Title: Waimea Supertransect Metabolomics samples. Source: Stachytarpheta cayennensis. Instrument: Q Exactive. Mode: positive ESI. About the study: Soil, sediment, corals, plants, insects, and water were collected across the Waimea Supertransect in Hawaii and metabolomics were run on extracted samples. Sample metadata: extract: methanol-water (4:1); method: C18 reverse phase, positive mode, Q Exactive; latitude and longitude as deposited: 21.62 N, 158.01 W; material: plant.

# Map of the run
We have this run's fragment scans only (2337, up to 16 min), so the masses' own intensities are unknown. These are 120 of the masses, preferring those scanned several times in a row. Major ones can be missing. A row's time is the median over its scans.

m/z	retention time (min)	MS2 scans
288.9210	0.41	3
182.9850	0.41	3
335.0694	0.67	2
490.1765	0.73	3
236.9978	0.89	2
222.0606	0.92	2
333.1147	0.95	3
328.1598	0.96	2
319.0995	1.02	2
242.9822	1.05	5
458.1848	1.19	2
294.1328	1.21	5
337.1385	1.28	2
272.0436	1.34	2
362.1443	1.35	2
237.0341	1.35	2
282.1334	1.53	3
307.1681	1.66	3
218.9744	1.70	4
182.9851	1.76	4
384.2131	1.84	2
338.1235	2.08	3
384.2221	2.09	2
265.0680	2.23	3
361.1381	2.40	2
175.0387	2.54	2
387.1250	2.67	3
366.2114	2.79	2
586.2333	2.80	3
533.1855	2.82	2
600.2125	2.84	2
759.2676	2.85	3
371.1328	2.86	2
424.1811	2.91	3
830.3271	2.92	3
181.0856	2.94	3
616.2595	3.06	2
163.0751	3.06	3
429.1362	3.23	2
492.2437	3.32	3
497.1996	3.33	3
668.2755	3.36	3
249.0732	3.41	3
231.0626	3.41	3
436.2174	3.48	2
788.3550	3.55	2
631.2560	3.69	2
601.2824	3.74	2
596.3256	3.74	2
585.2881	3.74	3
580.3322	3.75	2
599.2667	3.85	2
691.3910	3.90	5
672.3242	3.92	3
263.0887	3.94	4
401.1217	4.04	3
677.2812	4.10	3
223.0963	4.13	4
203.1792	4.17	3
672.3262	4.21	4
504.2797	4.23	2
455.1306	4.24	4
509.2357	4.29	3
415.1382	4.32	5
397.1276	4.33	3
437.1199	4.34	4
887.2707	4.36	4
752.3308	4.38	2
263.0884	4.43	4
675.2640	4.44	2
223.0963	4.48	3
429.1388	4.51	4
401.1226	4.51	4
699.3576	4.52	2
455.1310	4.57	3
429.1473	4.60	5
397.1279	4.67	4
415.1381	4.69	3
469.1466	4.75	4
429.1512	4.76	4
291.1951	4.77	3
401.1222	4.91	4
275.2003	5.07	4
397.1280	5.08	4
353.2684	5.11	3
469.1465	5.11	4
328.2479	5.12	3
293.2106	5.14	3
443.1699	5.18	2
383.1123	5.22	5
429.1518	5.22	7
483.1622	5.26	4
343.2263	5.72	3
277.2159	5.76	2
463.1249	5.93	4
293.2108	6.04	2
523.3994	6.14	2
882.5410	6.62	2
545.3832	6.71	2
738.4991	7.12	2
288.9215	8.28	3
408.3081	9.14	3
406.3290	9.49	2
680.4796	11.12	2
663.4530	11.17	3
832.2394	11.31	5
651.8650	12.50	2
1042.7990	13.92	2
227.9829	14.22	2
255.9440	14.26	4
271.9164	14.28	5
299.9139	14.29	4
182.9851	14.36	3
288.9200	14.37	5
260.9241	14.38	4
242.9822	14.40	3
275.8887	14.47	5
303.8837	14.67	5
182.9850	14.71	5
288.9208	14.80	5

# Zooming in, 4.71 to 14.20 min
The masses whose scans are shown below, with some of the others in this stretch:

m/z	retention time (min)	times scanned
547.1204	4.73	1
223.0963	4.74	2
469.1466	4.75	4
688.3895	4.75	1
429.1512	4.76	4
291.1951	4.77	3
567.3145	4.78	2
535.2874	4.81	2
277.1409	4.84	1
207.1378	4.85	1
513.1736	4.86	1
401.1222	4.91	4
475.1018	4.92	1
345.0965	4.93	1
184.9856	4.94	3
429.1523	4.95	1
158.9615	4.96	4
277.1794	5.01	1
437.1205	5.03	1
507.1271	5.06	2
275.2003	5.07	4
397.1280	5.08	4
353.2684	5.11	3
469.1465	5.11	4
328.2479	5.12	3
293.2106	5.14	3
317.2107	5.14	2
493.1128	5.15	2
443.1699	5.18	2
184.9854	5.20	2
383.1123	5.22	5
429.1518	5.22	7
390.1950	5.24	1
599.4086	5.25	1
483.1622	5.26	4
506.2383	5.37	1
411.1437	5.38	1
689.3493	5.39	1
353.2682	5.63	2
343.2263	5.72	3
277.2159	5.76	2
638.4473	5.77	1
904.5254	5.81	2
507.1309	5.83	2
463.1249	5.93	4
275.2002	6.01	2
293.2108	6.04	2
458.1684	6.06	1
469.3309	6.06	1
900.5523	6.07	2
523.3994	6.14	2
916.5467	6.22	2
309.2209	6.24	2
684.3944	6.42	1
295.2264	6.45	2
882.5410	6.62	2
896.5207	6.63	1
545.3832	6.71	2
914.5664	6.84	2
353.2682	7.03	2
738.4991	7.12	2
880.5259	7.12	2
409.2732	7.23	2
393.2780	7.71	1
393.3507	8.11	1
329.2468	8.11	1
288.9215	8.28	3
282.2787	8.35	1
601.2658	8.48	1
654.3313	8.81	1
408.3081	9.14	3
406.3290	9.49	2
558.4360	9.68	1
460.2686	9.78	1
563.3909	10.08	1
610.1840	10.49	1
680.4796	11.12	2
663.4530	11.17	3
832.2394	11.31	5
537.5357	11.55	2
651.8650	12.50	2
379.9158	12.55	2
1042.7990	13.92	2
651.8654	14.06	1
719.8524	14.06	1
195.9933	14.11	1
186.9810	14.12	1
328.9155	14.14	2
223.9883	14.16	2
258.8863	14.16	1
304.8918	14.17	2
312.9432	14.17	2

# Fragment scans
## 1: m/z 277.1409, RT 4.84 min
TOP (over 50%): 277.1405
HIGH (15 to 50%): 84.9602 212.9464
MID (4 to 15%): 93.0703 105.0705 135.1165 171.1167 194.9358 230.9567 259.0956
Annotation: Composition C14H22NaO4+; not identified further. Another ion of the same compound would help confirm this.

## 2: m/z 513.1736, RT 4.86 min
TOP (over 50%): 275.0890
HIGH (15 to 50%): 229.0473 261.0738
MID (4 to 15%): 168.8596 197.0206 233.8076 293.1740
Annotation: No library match. Candidate ion formulas, none certain: C26H26N4NaO6+ 0.10.

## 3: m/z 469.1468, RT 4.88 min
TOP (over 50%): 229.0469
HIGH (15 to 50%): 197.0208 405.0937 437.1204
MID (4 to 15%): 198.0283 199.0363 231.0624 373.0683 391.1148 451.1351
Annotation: Tentative composition C23H26NaO9+. Possibly formed in the source. Confidence 0.69.
Peak assignments: m/z 437.1204 C22H22NaO8+ (loss of CH4O); m/z 391.1148 C21H20NaO6+ (loss of C2H6O3); m/z 231.0624 C11H12NaO4+; m/z 229.0469 C11H10NaO4+; m/z 199.0363 C10H8NaO3+; m/z 198.0283 C10H7NaO3+•; m/z 197.0208 C10H6NaO3+

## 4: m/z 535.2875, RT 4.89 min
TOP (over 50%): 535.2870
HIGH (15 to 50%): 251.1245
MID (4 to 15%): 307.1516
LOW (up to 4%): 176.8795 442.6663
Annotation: Tentative composition C27H44NaO9+.

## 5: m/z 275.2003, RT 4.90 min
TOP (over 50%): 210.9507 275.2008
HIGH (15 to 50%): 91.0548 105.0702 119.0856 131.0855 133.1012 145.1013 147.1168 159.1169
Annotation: Composition C18H27O2+; not identified further. Confidence 1.00.
Peak assignments: m/z 275.2008 C18H27O2+ (precursor); m/z 159.1169 C12H15+; m/z 147.1168 C11H15+; m/z 145.1013 C11H13+; m/z 133.1012 C10H13+; m/z 131.0855 C10H11+; m/z 119.0856 C9H11+; m/z 105.0702 C8H9+; m/z 91.0548 C7H7+

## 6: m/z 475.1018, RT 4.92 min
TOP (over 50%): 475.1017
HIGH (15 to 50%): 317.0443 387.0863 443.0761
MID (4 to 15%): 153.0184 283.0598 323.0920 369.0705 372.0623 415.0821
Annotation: Tentative composition C26H19O9+. Confidence 0.71.
Peak assignments: m/z 475.1017 C26H19O9+ (precursor); m/z 443.0761 C25H15O8+ (loss of CH4O); m/z 415.0821 C24H15O7+ (loss of C2H4O2); m/z 387.0863 C23H15O6+ (loss of C3H4O3); m/z 372.0623 C22H12O6+•; m/z 323.0920 C19H15O5+; m/z 283.0598 C16H11O5+; m/z 153.0184 C7H5O4+
Possible structures for C26H18O9 [M+H]+ (probability): COC(=O)Cc1c(-c2ccccc2)oc2cc(O)c3c(=O)c(O)c(-c4ccc(O)c(O)c4)oc3c12: 0.13; CC(=O)Cc1cc2c(c(O)c1C(=O)O)-c1cc3c(c(O)c1CC2)C(=O)c1c(O)cc(O)cc1C3=O: 0.12; none of these: 0.75

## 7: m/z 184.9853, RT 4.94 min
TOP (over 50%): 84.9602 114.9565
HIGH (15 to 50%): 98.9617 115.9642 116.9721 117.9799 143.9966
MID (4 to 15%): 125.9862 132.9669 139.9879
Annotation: Reads as inorganic or metal-containing ion. Confidence 0.80.

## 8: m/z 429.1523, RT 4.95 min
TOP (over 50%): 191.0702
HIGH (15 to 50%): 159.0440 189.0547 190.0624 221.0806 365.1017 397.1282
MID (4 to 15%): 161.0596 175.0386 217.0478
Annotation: Ion C23H25O8+, likely [M+H]+ of C23H24O8; structure open. Confidence 0.88.
Peak assignments: m/z 397.1282 C22H21O7+ (loss of CH4O); m/z 365.1017 C21H17O6+; m/z 221.0806 C12H13O4+; m/z 191.0702 C11H11O3+; m/z 190.0624 C11H10O3+•; m/z 189.0547 C11H9O3+; m/z 175.0386 C10H7O3+; m/z 161.0596 C10H9O2+; m/z 159.0440 C10H7O2+
Possible structures for C23H24O8 [M+H]+ (probability): COC(=O)C=Cc1ccc(OCOc2ccc(C=CC(=O)OC)cc2OC)c(OC)c1: 0.18; COC(=O)C=Cc1cc(OC)c2c(c1)C(C(=O)OC)C(c1ccc(OC)c(OC)c1)O2: 0.07; none of these: 0.75

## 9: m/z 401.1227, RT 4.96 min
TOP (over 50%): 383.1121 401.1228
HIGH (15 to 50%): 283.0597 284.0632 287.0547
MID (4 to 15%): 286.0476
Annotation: Ion C21H21O8+, likely [M+H]+ of C21H20O8; structure open. Confidence 0.88.
Peak assignments: m/z 401.1228 C21H21O8+ (precursor); m/z 383.1121 C21H19O7+ (loss of H2O); m/z 287.0547 C15H11O6+; m/z 283.0597 C16H11O5+

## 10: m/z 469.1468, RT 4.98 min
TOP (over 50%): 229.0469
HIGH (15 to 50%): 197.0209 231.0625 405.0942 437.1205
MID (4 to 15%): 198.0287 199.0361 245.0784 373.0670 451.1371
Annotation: Tentative composition C23H26NaO9+. Possibly formed in the source. Confidence 0.69.
Peak assignments: m/z 451.1371 C23H24NaO8+ (loss of H2O); m/z 437.1205 C22H22NaO8+ (loss of CH4O); m/z 245.0784 C12H14NaO4+; m/z 231.0625 C11H12NaO4+; m/z 229.0469 C11H10NaO4+; m/z 199.0361 C10H8NaO3+; m/z 198.0287 C10H7NaO3+•; m/z 197.0209 C10H6NaO3+

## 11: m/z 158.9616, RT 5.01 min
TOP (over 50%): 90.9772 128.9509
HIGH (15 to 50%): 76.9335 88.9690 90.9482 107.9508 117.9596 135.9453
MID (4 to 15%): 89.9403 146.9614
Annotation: Reads as salt cluster ion. Confidence 0.80.

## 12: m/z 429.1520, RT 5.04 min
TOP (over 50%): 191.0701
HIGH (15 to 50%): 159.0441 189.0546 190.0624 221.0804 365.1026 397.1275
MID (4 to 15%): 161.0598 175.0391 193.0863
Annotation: Ion C23H25O8+, likely [M+H]+ of C23H24O8; structure open. Confidence 0.88.
Peak assignments: m/z 397.1275 C22H21O7+ (loss of CH4O); m/z 365.1026 C21H17O6+; m/z 221.0804 C12H13O4+; m/z 193.0863 C11H13O3+; m/z 191.0701 C11H11O3+; m/z 190.0624 C11H10O3+•; m/z 189.0546 C11H9O3+; m/z 175.0391 C10H7O3+; m/z 161.0598 C10H9O2+; m/z 159.0441 C10H7O2+
Possible structures for C23H24O8 [M+H]+ (probability): COC(=O)C=Cc1ccc(OCOc2ccc(C=CC(=O)OC)cc2OC)c(OC)c1: 0.18; COC(=O)C=Cc1cc(OC)c2c(c1)C(C(=O)OC)C(c1ccc(OC)c(OC)c1)O2: 0.07; none of these: 0.75

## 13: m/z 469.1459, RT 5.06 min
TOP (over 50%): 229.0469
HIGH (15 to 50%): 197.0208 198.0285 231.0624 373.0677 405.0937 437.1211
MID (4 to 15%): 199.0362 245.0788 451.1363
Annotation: Tentative composition C23H26NaO9+. Possibly formed in the source. Confidence 0.66.
Peak assignments: m/z 451.1363 C23H24NaO8+ (loss of H2O); m/z 437.1211 C22H22NaO8+ (loss of CH4O); m/z 245.0788 C12H14NaO4+; m/z 231.0624 C11H12NaO4+; m/z 229.0469 C11H10NaO4+; m/z 199.0362 C10H8NaO3+; m/z 198.0285 C10H7NaO3+•; m/z 197.0208 C10H6NaO3+

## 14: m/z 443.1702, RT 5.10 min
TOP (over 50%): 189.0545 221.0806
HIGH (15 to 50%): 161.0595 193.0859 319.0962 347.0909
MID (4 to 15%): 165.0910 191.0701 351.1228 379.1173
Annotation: Tentative composition C24H27O8+. Confidence 0.66.
Peak assignments: m/z 379.1173 C22H19O6+; m/z 351.1228 C21H19O5+ (loss of C3H8O3); m/z 347.0909 C21H15O5+; m/z 221.0806 C12H13O4+; m/z 193.0859 C11H13O3+; m/z 191.0701 C11H11O3+; m/z 189.0545 C11H9O3+; m/z 165.0910 C10H13O2+; m/z 161.0595 C10H9O2+

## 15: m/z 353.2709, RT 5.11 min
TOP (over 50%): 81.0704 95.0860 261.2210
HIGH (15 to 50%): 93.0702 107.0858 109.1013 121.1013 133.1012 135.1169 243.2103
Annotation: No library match. No formula scored well. Small ions: 135.1169 C10H15+, 133.1012 C10H13+, 121.1013 C9H13+, 109.1013 C8H13+, 107.0858 C8H11+, 95.0860 C7H11+, 93.0702 C7H9+, 81.0704 C6H9+.

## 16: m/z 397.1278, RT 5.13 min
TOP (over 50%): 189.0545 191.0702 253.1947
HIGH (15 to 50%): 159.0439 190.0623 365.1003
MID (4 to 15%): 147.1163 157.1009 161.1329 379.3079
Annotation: Ion C22H21O7+, likely [M+H]+ of C22H20O7; structure open. Confidence 0.76.
Peak assignments: m/z 191.0702 C11H11O3+; m/z 190.0623 C11H10O3+•; m/z 189.0545 C11H9O3+; m/z 159.0439 C10H7O2+; m/z 157.1009 C12H13+; m/z 147.1163 C11H15+
Possible structures for C22H20O7 [M+H]+ (probability): COc1cc2c(cc1OC)C1C(CO2)Oc2c(ccc3occc23)C1OC(C)=O: 0.14; COCc1c(C(=O)OCC(=O)c2ccc3c(c2)OCCCO3)oc2ccccc12: 0.03; none of these: 0.83

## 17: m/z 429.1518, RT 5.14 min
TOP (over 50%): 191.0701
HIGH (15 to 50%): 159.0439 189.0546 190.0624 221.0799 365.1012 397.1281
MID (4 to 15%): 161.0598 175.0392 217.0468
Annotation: Ion C23H25O8+, likely [M+H]+ of C23H24O8; structure open. Confidence 0.88.
Peak assignments: m/z 397.1281 C22H21O7+ (loss of CH4O); m/z 365.1012 C21H17O6+; m/z 191.0701 C11H11O3+; m/z 190.0624 C11H10O3+•; m/z 189.0546 C11H9O3+; m/z 175.0392 C10H7O3+; m/z 161.0598 C10H9O2+; m/z 159.0439 C10H7O2+
Possible structures for C23H24O8 [M+H]+ (probability): COC(=O)C=Cc1ccc(OCOc2ccc(C=CC(=O)OC)cc2OC)c(OC)c1: 0.18; COC(=O)C=Cc1cc(OC)c2c(c1)C(C(=O)OC)C(c1ccc(OC)c(OC)c1)O2: 0.07; none of these: 0.75

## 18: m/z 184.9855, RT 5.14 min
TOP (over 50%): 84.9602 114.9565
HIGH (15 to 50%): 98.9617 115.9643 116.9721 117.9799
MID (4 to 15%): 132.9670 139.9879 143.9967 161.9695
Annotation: Reads as inorganic or metal-containing ion. Confidence 0.80.

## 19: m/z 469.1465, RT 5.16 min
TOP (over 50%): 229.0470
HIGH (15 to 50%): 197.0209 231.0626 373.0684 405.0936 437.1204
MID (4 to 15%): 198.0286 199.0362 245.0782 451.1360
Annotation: Tentative composition C23H26NaO9+. Possibly formed in the source. Confidence 0.76.
Peak assignments: m/z 451.1360 C23H24NaO8+ (loss of H2O); m/z 437.1204 C22H22NaO8+ (loss of CH4O); m/z 245.0782 C12H14NaO4+; m/z 231.0626 C11H12NaO4+; m/z 229.0470 C11H10NaO4+; m/z 199.0362 C10H8NaO3+; m/z 198.0286 C10H7NaO3+•; m/z 197.0209 C10H6NaO3+

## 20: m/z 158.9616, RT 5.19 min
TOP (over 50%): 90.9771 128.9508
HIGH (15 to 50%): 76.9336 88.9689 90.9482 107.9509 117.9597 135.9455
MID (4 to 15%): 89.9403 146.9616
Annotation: Reads as salt cluster ion. Confidence 0.80.

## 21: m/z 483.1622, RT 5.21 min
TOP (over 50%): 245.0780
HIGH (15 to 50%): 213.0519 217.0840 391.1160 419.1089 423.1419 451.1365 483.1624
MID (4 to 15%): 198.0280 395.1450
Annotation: Tentative composition C24H28NaO9+. Confidence 0.62.
Peak assignments: m/z 483.1624 C24H28NaO9+ (precursor); m/z 451.1365 C23H24NaO8+ (loss of CH4O); m/z 423.1419 C22H24NaO7+ (loss of C2H4O2); m/z 391.1160 C21H20NaO6+ (loss of C3H8O3); m/z 245.0780 C12H14NaO4+; m/z 217.0840 C11H14NaO3+; m/z 213.0519 C11H10NaO3+
Possible structures for C24H28O9 [M+Na]+ (probability): COC(=O)C=CC1=CC2C(=O)C(OC)(OC)C1C(C(=O)OC)C2c1ccc(OC)c(OC)c1: 0.36; none of these: 0.64

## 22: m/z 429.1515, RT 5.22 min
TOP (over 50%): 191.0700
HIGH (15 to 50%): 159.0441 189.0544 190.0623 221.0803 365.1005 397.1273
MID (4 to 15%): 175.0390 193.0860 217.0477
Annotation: Tentative composition C21H26NaO8+. Another ion of the same compound would help confirm this. Confidence 0.74.
Peak assignments: m/z 221.0803 C12H13O4+; m/z 217.0477 C10H10NaO4+; m/z 193.0860 C11H13O3+; m/z 191.0700 C11H11O3+; m/z 190.0623 C11H10O3+•; m/z 189.0544 C11H9O3+; m/z 175.0390 C10H7O3+; m/z 159.0441 C10H7O2+

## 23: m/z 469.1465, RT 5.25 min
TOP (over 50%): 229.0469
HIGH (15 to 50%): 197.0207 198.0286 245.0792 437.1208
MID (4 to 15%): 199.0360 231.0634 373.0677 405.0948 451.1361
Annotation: Tentative composition C23H26NaO9+. Possibly formed in the source. Confidence 0.72.
Peak assignments: m/z 451.1361 C23H24NaO8+ (loss of H2O); m/z 437.1208 C22H22NaO8+ (loss of CH4O); m/z 245.0792 C12H14NaO4+; m/z 231.0634 C11H12NaO4+; m/z 229.0469 C11H10NaO4+; m/z 199.0360 C10H8NaO3+; m/z 198.0286 C10H7NaO3+•; m/z 197.0207 C10H6NaO3+

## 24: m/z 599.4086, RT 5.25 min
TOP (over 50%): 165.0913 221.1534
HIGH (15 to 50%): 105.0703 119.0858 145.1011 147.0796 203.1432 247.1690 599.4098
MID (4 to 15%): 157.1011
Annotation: Tentative composition C40H55O4+. Confidence 0.81.
Peak assignments: m/z 599.4098 C40H55O4+ (precursor); m/z 247.1690 C16H23O2+; m/z 221.1534 C14H21O2+; m/z 203.1432 C14H19O+; m/z 165.0913 C10H13O2+; m/z 157.1011 C12H13+; m/z 147.0796 C10H11O+; m/z 145.1011 C11H13+; m/z 119.0858 C9H11+; m/z 105.0703 C8H9+

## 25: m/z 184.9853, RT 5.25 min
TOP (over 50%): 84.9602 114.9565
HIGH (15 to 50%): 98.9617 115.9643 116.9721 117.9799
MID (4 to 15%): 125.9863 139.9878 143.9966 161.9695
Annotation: Reads as inorganic or metal-containing ion. Confidence 0.80.

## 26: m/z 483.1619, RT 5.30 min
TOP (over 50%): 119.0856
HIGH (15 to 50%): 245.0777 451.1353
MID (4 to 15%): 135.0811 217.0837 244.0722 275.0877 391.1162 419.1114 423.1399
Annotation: Ion C24H28NaO9+, likely [M+Na]+ of C24H28O9; structure open. Confidence 0.83.
Peak assignments: m/z 391.1162 C21H20NaO6+ (loss of C3H8O3); m/z 245.0777 C12H14NaO4+; m/z 217.0837 C11H14NaO3+; m/z 135.0811 C9H11O+; m/z 119.0856 C9H11+
Possible structures for C24H28O9 [M+Na]+ (probability): COC(=O)C=CC1=CC2C(=O)C(OC)(OC)C1C(C(=O)OC)C2c1ccc(OC)c(OC)c1: 0.44; CC=CC1=CC2(OC)C(=O)C(OC)(OC)C1C(C(=O)OC)C2c1cc(OC)c2c(c1)OCO2 (in silico): 0.03; none of these: 0.53

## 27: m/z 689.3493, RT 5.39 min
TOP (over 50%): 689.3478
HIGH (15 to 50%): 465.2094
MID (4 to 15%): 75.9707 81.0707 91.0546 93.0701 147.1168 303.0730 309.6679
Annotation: Tentative composition C35H54NaO12+. Confidence 0.65.
Peak assignments: m/z 689.3478 C35H54NaO12+ (precursor); m/z 465.2094 C22H34NaO9+; m/z 147.1168 C11H15+; m/z 93.0701 C7H9+; m/z 91.0546 C7H7+; m/z 81.0707 C6H9+

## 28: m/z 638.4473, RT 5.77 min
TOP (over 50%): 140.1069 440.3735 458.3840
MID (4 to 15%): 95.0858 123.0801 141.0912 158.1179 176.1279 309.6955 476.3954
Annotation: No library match. Candidate ion formulas, none certain: C32H64NO11+ 0.59. Assuming C32H64NO11+: fragments: 476.3954 C26H54NO6+, 458.3840 C26H52NO5+, 440.3735 C26H50NO4+, 176.1279 C8H18NO3+, 158.1179 C8H16NO2+, 141.0912 C8H13O2+, 123.0801 C8H11O+, 95.0858 C7H11+. Losses from the precursor: C6H10O5 to 476.3954, C6H12O6 to 458.3840.

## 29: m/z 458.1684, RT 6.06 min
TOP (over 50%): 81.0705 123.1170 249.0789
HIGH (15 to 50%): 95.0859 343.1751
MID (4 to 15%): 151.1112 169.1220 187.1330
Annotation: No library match. No formula scored well. Small ions: 169.1220 C10H17O2+, 123.1170 C9H15+, 95.0859 C7H11+.

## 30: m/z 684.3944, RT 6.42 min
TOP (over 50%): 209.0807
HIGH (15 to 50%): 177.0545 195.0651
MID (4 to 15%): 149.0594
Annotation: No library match. Candidate ion formulas, none certain: C35H58NO12+ 0.79. Assuming C35H58NO12+: assigned product ions: 209.0807 C11H13O4+, 195.0651 C10H11O4+, 177.0545 C10H9O3+, 149.0594 C9H9O2+.

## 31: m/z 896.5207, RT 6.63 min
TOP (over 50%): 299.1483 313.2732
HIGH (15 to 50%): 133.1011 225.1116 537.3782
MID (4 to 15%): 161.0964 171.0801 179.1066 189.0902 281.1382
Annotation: Ion C43H78NO18+, likely [M+NH4]+ of C43H74O18; structure open. Confidence 0.86.
Peak assignments: m/z 537.3782 C31H53O7+; m/z 313.2732 C19H37O3+; m/z 299.1483 C15H23O6+; m/z 281.1382 C15H21O5+; m/z 225.1116 C12H17O4+; m/z 189.0902 C12H13O2+; m/z 179.1066 C11H15O2+; m/z 171.0801 C12H11O+; m/z 161.0964 C11H13O+; m/z 133.1011 C10H13+

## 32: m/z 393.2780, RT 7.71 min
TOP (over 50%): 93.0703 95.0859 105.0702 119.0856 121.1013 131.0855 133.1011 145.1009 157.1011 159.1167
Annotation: Ion C27H37O2+, likely [M+H]+ of C27H36O2; structure open. Confidence 0.75.
Peak assignments: m/z 159.1167 C12H15+; m/z 157.1011 C12H13+; m/z 145.1009 C11H13+; m/z 133.1011 C10H13+; m/z 131.0855 C10H11+; m/z 121.1013 C9H13+; m/z 119.0856 C9H11+; m/z 105.0702 C8H9+; m/z 95.0859 C7H11+; m/z 93.0703 C7H9+
Possible structures for C27H36O2 [M+H]+ (probability): 3-hydroxy-10'-apo-alpha-carotenal, CC(C=CC=O)=CC=CC=C(C)C=CC=C(C)C=CC1C(C)=CC(O)CC1(C)C: 0.37; none of these: 0.63

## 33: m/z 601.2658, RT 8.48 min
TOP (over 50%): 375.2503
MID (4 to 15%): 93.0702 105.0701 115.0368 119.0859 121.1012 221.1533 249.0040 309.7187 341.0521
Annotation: A weak lead: SQMG 18:3, C27H46O11S, [M+Na]+. A better scan would help confirm this. Confidence 0.70.
Peak assignments: m/z 375.2503 C21H36NaO4+; m/z 341.0521 C9H18NaO10S+; m/z 221.1533 C14H21O2+; m/z 121.1012 C9H13+; m/z 119.0859 C9H11+; m/z 115.0368 C3H8NaO3+; m/z 105.0701 C8H9+; m/z 93.0702 C7H9+

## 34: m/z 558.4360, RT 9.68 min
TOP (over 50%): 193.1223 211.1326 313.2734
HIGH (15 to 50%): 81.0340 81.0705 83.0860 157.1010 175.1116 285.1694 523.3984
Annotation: Tentative composition C31H60NO7+.
Peak assignments: m/z 523.3984 C31H55O6+ (loss of H2O + NH3); m/z 313.2734 C19H37O3+; m/z 285.1694 C15H25O5+; m/z 211.1326 C12H19O3+; m/z 193.1223 C12H17O2+; m/z 175.1116 C12H15O+; m/z 157.1010 C12H13+; m/z 83.0860 C6H11+; m/z 81.0705 C6H9+; m/z 81.0340 C5H5O+

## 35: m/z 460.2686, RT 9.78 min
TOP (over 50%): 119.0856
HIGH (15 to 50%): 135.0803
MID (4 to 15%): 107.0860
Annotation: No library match. Candidate ion formulas, none certain: C26H38NO6+ 0.77. Assuming C26H38NO6+: assigned product ions: 135.0803 C9H11O+, 119.0856 C9H11+, 107.0860 C8H11+.

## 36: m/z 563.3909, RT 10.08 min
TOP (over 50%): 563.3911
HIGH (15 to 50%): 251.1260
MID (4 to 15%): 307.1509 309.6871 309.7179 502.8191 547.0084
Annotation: Tentative composition C31H56NaO7+.
Peak assignments: m/z 563.3911 C31H56NaO7+ (precursor); m/z 307.1509 C15H24NaO5+; m/z 251.1260 C12H20NaO4+

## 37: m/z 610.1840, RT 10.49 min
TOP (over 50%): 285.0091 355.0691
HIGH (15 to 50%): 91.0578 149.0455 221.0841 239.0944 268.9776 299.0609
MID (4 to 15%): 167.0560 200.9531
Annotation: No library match. No formula scored well. Small ions: 167.0560 C6H7N4O2+, 149.0455 C6H5N4O+.

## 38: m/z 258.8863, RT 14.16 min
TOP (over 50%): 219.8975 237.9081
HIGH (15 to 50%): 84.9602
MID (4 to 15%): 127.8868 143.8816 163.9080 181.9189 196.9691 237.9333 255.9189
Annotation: Reads as inorganic or metal-containing ion. Confidence 0.80.

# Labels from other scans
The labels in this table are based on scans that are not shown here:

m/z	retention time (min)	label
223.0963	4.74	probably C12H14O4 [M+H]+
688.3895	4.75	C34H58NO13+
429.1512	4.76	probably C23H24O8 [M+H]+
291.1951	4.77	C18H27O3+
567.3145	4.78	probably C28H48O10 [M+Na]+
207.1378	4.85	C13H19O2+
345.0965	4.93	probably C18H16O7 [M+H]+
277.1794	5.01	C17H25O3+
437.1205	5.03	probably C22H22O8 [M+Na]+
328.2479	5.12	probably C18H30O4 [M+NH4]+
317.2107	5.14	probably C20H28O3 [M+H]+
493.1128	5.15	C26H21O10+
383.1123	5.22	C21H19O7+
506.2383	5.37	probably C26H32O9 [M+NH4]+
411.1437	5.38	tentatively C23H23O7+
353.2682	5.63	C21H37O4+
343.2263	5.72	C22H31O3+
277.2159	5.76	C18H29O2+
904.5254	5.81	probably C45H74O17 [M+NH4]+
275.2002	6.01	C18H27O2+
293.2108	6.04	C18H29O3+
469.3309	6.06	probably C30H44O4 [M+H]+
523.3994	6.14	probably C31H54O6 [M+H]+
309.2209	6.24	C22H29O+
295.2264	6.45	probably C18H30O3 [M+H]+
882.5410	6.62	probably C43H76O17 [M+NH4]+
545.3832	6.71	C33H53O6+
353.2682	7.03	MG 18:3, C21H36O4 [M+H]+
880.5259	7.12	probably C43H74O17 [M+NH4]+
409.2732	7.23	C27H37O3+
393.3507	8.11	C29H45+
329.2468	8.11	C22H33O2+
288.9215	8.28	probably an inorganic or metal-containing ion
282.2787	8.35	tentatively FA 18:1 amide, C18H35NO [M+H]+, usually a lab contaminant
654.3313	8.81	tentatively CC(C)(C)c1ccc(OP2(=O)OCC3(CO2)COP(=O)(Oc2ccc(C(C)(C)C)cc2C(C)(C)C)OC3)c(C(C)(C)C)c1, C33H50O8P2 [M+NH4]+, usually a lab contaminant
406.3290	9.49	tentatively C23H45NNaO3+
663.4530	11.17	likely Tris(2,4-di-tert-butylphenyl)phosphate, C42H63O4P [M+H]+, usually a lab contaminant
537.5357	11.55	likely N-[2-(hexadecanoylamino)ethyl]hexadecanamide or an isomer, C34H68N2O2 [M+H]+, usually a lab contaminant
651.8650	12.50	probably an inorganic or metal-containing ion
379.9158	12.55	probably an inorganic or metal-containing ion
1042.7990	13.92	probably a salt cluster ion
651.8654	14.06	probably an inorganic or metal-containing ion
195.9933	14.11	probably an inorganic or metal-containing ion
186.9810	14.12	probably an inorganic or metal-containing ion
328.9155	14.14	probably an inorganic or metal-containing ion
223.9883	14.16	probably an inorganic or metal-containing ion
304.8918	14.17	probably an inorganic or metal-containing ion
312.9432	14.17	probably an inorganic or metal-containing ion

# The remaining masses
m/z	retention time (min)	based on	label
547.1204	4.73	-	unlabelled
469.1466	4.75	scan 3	tentatively C23H26NaO9+
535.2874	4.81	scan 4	tentatively C27H44NaO9+
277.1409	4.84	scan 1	probably C14H22NaO4+
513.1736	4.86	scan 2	unlabelled
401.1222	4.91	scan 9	probably C21H20O8 [M+H]+
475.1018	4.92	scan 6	tentatively C26H19O9+
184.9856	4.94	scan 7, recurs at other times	probably an inorganic or metal-containing ion (perhaps background, or a peak's tail)
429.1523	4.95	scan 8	probably C23H24O8 [M+H]+
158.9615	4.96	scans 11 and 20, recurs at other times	probably a salt cluster ion (perhaps background, or a peak's tail)
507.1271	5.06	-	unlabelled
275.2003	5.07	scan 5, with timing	probably [M+H-2H2O]+ of the molecule that gives 328.2479 (C18H30O4)
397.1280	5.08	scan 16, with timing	probably [M+H-H2O]+ of the molecule that gives 437.1205 (C22H22O8)
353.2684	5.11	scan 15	unlabelled
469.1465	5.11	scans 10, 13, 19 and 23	tentatively C23H26NaO9+
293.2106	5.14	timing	probably [M+H-H2O]+ of the molecule that gives 328.2479 (C18H30O4)
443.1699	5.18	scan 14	tentatively C24H27O8+
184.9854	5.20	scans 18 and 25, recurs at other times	probably an inorganic or metal-containing ion (perhaps background, or a peak's tail)
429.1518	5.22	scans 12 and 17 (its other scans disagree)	probably C23H24O8 [M+H]+
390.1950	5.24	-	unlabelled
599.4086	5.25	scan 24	tentatively C40H55O4+
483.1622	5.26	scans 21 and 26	probably C24H28O9 [M+Na]+
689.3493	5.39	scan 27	tentatively C35H54NaO12+
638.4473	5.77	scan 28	unlabelled
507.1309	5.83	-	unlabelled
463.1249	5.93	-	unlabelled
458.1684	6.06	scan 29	unlabelled
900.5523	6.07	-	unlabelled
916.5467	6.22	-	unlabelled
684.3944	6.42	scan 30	unlabelled
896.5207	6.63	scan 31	probably C43H74O18 [M+NH4]+
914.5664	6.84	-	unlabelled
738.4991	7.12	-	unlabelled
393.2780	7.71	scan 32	probably C27H36O2 [M+H]+
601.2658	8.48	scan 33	tentatively SQMG 18:3, C27H46O11S [M+Na]+
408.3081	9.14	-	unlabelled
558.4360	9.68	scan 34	tentatively C31H60NO7+
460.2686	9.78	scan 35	unlabelled
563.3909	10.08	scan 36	tentatively C31H56NaO7+
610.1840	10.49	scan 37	unlabelled
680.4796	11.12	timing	probably [M+NH4]+ of the molecule that gives 663.4530 (likely Tris(2,4-di-tert-butylphenyl)phosphate), usually a lab contaminant
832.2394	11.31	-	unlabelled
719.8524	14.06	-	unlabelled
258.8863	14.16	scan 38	probably an inorganic or metal-containing ion

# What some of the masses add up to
- At 5.03 min, 2 masses probably come from one molecule, C22H22O8: 437.1205 [M+Na]+ and 397.1280 [M+H-H2O]+.
- At 5.12 min, 3 masses probably come from one molecule, C18H30O4: 328.2479 [M+NH4]+, 293.2106 [M+H-H2O]+ and 275.2003 [M+H-2H2O]+.
- At 11.17 min, 2 masses probably come from one molecule, likely Tris(2,4-di-tert-butylphenyl)phosphate (C42H63O4P), usually a lab contaminant: 663.4530 [M+H]+ and 680.4796 [M+NH4]+.